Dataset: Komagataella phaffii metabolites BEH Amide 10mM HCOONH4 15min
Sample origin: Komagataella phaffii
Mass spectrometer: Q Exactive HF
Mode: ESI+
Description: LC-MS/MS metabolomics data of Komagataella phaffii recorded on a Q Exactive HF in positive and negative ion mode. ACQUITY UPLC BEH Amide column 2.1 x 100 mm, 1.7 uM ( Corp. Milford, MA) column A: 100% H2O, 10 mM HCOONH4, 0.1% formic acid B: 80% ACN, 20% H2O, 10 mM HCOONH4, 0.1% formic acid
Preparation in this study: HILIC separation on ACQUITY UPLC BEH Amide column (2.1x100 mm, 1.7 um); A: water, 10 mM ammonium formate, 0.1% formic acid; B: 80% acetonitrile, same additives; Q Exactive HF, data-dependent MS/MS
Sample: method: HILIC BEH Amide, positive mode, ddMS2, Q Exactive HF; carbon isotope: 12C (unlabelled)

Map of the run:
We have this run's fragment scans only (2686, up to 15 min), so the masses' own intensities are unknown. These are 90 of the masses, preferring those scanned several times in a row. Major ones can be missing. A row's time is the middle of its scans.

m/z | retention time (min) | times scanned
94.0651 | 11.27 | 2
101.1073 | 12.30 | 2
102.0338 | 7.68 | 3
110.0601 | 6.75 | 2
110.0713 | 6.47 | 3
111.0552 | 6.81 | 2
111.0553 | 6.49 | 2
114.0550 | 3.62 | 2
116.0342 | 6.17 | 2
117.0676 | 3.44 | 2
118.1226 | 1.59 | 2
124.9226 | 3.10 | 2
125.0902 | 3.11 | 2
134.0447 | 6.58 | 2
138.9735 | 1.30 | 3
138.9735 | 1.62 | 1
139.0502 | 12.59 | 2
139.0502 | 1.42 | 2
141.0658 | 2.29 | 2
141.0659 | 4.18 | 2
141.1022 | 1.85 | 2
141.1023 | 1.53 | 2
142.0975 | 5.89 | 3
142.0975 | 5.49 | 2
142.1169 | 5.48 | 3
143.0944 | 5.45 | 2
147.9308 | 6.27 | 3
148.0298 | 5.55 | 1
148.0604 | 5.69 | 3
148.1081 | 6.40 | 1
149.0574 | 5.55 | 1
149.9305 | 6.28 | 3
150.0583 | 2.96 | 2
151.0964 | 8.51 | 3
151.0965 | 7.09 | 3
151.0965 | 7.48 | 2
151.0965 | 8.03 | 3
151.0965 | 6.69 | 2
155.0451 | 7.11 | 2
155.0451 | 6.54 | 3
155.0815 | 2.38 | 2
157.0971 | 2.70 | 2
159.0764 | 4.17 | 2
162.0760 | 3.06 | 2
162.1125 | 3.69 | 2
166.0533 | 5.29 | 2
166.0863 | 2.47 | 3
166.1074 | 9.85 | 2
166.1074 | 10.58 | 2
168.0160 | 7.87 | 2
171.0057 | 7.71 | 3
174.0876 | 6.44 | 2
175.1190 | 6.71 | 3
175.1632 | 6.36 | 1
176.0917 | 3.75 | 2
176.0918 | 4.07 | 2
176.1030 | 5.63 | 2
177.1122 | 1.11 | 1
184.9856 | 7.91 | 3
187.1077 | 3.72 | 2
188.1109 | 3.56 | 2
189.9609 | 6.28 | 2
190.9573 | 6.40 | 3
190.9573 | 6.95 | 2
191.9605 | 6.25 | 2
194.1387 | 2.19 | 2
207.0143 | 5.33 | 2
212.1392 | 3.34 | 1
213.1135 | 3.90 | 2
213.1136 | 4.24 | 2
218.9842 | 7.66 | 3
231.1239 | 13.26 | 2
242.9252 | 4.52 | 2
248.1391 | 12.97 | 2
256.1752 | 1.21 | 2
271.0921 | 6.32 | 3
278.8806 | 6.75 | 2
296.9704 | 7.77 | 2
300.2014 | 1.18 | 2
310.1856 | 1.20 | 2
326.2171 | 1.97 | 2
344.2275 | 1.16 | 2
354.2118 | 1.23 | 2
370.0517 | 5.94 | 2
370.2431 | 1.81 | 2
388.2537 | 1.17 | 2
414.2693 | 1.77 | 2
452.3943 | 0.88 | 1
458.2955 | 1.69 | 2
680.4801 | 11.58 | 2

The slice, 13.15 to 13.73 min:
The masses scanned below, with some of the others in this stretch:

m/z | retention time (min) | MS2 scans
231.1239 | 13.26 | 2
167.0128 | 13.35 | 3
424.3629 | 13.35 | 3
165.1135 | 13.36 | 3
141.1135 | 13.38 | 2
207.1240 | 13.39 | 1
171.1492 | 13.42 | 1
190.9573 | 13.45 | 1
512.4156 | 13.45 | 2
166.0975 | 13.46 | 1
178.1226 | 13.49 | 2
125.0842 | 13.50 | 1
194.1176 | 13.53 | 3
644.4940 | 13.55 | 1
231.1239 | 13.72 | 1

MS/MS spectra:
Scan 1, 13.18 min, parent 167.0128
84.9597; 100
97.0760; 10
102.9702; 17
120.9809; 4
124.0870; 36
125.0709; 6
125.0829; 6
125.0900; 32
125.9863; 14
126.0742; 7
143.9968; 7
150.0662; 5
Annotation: Likely inorganic or metal-containing ion.

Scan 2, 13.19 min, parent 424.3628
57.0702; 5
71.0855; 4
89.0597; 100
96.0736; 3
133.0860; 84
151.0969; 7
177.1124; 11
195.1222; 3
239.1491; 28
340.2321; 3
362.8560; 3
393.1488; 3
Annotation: Likely Laureth-5, CCCCCCCCCCCCOCCOCCOCCOCCOCCO or a close isomer (C22H46O6, [M+NH4]+). Likely class: Organooxygen compounds.
Structure candidates for C22H46O6 [M+NH4]+, most likely first: Laureth-5, CCCCCCCCCCCCOCCOCCOCCOCCOCCO: 24%; CCCCCCCCCCC(C)OCCOCCOCCOCCOCCO: 17%; CCCCCCCCCC(CC)OCCOCCOCCOCCOCCO: 9%; CCCCCCCC(CCCC)OCCOCCOCCOCCOCCO: 4%; something else: 46%
Annotated peaks: 239.1491 = C10H23O6+; 151.0969 = C6H15O4+; 71.0855 = C5H11+; 57.0702 = C4H9+

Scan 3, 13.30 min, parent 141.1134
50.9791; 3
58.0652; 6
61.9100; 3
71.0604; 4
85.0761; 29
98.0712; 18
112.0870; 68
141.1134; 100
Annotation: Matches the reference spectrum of Methenamine. Formula C6H12N4, ion [M+H]+, structure C1N2CN3CN1CN(C2)C3. Class: Organoheterocyclic compounds / Triazinanes.
Annotated peaks: 141.1134 = C6H13N4+ (precursor); 112.0870 = C5H10N3+ (CH3N lost); 98.0712 = C4H8N3+ (C2H5N lost); 85.0761 = C4H9N2+ (C2H4N2 lost); 71.0604 = C3H7N2+ (C3H6N2 lost); 58.0652 = C3H8N+ (C3H5N3 lost)

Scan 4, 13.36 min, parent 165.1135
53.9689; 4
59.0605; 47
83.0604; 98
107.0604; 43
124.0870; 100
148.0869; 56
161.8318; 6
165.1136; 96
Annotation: Composition C8H13N4+; not identified further.
Annotated peaks: 165.1136 = C8H13N4+ (precursor); 148.0869 = C8H10N3+ (NH3 lost); 124.0870 = C6H10N3+ (C2H3N lost); 107.0604 = C6H7N2+ (C2H6N2 lost); 83.0604 = C4H7N2+ (C4H6N2 lost); 59.0605 = C2H7N2+

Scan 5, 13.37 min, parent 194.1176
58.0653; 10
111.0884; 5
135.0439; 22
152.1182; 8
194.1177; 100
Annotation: C11H16NO2+; most likely C11H15NO2 as [M+H]+. No structure assigned.
Structure candidates for C11H15NO2 [M+H]+, most likely first: 1,3-Benzodioxolylbutanamine, CCC(N)Cc1ccc2c(c1)OCO2: 14%; something else: 86%
Annotated peaks: 194.1177 = C11H16NO2+ (precursor); 135.0439 = C8H7O2+ (C3H9N lost); 58.0653 = C3H8N+

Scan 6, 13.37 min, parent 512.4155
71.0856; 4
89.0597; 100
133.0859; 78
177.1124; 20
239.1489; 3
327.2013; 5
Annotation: C26H58NO8+; most likely C26H54O8 as [M+NH4]+. No structure assigned. Likely class: Organooxygen compounds.
Structure candidates for C26H54O8 [M+NH4]+, most likely first: Dodecylheptaglycol, CCCCCCCCCCCCOCCOCCOCCOCCOCCOCCOCCO: 16%; CCCCCCCCCCC(C)OCCOCCOCCOCCOCCOCCOCCO (in silico): 4%; something else: 80%
Annotated peaks: 327.2013 = C14H31O8+; 177.1124 = C8H17O4+; 133.0859 = C6H13O3+; 89.0597 = C4H9O2+

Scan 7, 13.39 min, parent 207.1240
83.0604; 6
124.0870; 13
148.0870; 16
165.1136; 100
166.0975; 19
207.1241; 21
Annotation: C10H15N4O+; most likely C10H14N4O as [M+H]+. No structure assigned.
Annotated peaks: 207.1241 = C10H15N4O+ (precursor); 166.0975 = C8H12N3O+ (C2H3N lost); 165.1136 = C8H13N4+ (C2H2O lost); 148.0870 = C8H10N3+ (C2H5NO lost); 124.0870 = C6H10N3+ (C4H5NO lost); 83.0604 = C4H7N2+

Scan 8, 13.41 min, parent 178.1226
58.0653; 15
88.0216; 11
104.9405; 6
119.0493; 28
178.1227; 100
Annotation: Composition C11H16NO+; not identified further.
Structure candidates for C11H16NO [M]+, most likely first: trimethyl(phenacyl)azanium, C[N+](C)(C)CC(=O)c1ccccc1: 25%; (2-formylphenyl)methyl-trimethylazanium, C[N+](C)(C)Cc1ccccc1C=O: 11%; trimethyl-(4-methylbenzoyl)azanium, Cc1ccc(C(=O)[N+](C)(C)C)cc1: 5%; something else: 59%
Annotated peaks: 178.1227 = C11H16NO+ (precursor); 119.0493 = C8H7O+ (C3H9N lost); 58.0653 = C3H8N+

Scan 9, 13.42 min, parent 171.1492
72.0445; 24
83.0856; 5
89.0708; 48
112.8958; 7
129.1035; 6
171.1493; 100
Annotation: C9H19N2O+; most likely C9H18N2O as [M+H]+. No structure assigned.
Structure candidates for C9H18N2O [M+H]+, most likely first: 3-Cyclohexyl-1,1-dimethylurea, CN(C)C(=O)NC1CCCCC1: 25%; something else: 75%
Annotated peaks: 171.1493 = C9H19N2O+ (precursor); 89.0708 = C3H9N2O+ (C6H10 lost); 83.0856 = C6H11+ (C3H8N2O lost); 72.0445 = C3H6NO+ (C6H13N lost)

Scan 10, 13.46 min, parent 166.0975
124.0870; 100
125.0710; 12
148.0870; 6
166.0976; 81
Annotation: Composition C8H12N3O+; not identified further. Likely class: Organonitrogen compounds.
Annotated peaks: 166.0976 = C8H12N3O+ (precursor); 148.0870 = C8H10N3+ (H2O lost); 125.0710 = C6H9N2O+ (C2H3N lost); 124.0870 = C6H10N3+ (C2H2O lost)

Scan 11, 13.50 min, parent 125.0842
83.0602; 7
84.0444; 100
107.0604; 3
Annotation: Fragments with one fitting formula: 84.0444 C4H6NO+. Commonly read as 84.0444 (glutamate or glutamine fragment), though other structures fit.

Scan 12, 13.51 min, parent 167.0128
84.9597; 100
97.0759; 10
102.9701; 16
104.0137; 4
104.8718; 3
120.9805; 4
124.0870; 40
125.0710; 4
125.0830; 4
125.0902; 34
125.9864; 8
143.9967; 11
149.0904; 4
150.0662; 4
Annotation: Likely calcium adduct ion: CaC5H7N2O2+.

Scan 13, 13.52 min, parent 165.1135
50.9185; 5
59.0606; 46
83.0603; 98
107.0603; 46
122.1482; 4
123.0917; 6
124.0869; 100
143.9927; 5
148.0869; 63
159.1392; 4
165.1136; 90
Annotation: Composition C8H13N4+; not identified further.
Annotated peaks: 165.1136 = C8H13N4+ (precursor); 148.0869 = C8H10N3+ (NH3 lost); 124.0869 = C6H10N3+ (C2H3N lost); 123.0917 = C7H11N2+ (CH2N2 lost); 107.0603 = C6H7N2+ (C2H6N2 lost); 83.0603 = C4H7N2+ (C4H6N2 lost); 59.0606 = C2H7N2+

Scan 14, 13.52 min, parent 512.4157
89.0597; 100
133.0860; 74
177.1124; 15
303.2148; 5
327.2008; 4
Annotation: C26H58NO8+; most likely C26H54O8 as [M+NH4]+. No structure assigned. Likely class: Organooxygen compounds.
Structure candidates for C26H54O8 [M+NH4]+, most likely first: Dodecylheptaglycol, CCCCCCCCCCCCOCCOCCOCCOCCOCCOCCOCCO: 16%; CCCCCCCCCCC(C)OCCOCCOCCOCCOCCOCCOCCO (in silico): 4%; something else: 80%
Annotated peaks: 327.2008 = C14H31O8+; 177.1124 = C8H17O4+; 133.0860 = C6H13O3+; 89.0597 = C4H9O2+

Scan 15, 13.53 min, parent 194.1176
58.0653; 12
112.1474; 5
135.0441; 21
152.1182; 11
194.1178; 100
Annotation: C11H16NO2+; most likely C11H15NO2 as [M+H]+. No structure assigned.
Structure candidates for C11H15NO2 [M+H]+, most likely first: 1,3-Benzodioxolylbutanamine, CCC(N)Cc1ccc2c(c1)OCO2: 26%; something else: 74%
Annotated peaks: 194.1178 = C11H16NO2+ (precursor); 135.0441 = C8H7O2+ (C3H9N lost); 58.0653 = C3H8N+

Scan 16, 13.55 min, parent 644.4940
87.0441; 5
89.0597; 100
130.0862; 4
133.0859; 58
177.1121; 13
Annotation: C32H70NO11+; most likely C32H66O11 as [M+NH4]+. No structure assigned. Likely class: Organooxygen compounds.
Structure candidates for C32H66O11 [M+NH4]+, most likely first: CCCCCCCCCCCCOCCOCCOCCOCCOCCOCCOCCOCCOCCOCCO: 20%; CC(C)CC(C)CC(CC(C)C)OCCOCCOCCOCCOCCOCCOCCOCCOCCOCCO: 6%; CCCCCCCCCCC(C)OCCOCCOCCOCCOCCOCCOCCOCCOCCOCCO (in silico): 4%; something else: 70%
Annotated peaks: 177.1121 = C8H17O4+; 133.0859 = C6H13O3+; 89.0597 = C4H9O2+; 87.0441 = C4H7O2+

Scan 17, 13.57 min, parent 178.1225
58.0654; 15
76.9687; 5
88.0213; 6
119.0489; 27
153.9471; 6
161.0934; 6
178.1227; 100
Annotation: Composition C11H16NO+; not identified further.
Structure candidates for C11H16NO [M]+, most likely first: trimethyl(phenacyl)azanium, C[N+](C)(C)CC(=O)c1ccccc1: 25%; (2-formylphenyl)methyl-trimethylazanium, C[N+](C)(C)Cc1ccccc1C=O: 11%; trimethyl-(4-methylbenzoyl)azanium, Cc1ccc(C(=O)[N+](C)(C)C)cc1: 5%; something else: 59%
Annotated peaks: 178.1227 = C11H16NO+ (precursor); 119.0489 = C8H7O+ (C3H9N lost); 58.0654 = C3H8N+

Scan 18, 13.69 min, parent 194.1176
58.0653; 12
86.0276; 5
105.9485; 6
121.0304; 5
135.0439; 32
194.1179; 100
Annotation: C11H16NO2+; most likely C11H15NO2 as [M+H]+. No structure assigned.
Annotated peaks: 194.1179 = C11H16NO2+ (precursor); 135.0439 = C8H7O2+ (C3H9N lost); 58.0653 = C3H8N+

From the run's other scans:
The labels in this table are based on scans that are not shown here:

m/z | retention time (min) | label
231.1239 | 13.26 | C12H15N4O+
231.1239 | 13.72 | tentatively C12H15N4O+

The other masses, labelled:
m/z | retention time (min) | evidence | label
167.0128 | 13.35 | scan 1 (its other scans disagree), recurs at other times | probably an inorganic or metal-containing ion (perhaps background, or a peak's tail)
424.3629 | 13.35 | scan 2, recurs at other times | likely Laureth-5 or an isomer, C22H46O6 [M+NH4]+, usually a lab contaminant (perhaps background, or a peak's tail)
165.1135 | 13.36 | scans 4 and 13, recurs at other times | C8H13N4+ (perhaps background, or a peak's tail)
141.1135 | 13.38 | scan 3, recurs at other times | putatively Methenamine, C6H12N4 [M+H]+, usually a lab contaminant (perhaps background, or a peak's tail)
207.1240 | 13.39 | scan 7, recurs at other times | probably C10H14N4O [M+H]+ (perhaps background, or a peak's tail)
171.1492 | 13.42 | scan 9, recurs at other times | probably C9H18N2O [M+H]+ (perhaps background, or a peak's tail)
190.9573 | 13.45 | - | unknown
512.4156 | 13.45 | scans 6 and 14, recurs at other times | probably C26H54O8 [M+NH4]+ (perhaps background, or a peak's tail)
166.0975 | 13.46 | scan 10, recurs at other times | C8H12N3O+ (perhaps background, or a peak's tail)
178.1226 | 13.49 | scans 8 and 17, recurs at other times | C11H16NO+ (perhaps background, or a peak's tail)
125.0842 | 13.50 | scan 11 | unknown
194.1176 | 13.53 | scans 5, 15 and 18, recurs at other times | probably C11H15NO2 [M+H]+ (perhaps background, or a peak's tail)
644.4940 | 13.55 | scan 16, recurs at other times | probably C32H66O11 [M+NH4]+ (perhaps background, or a peak's tail)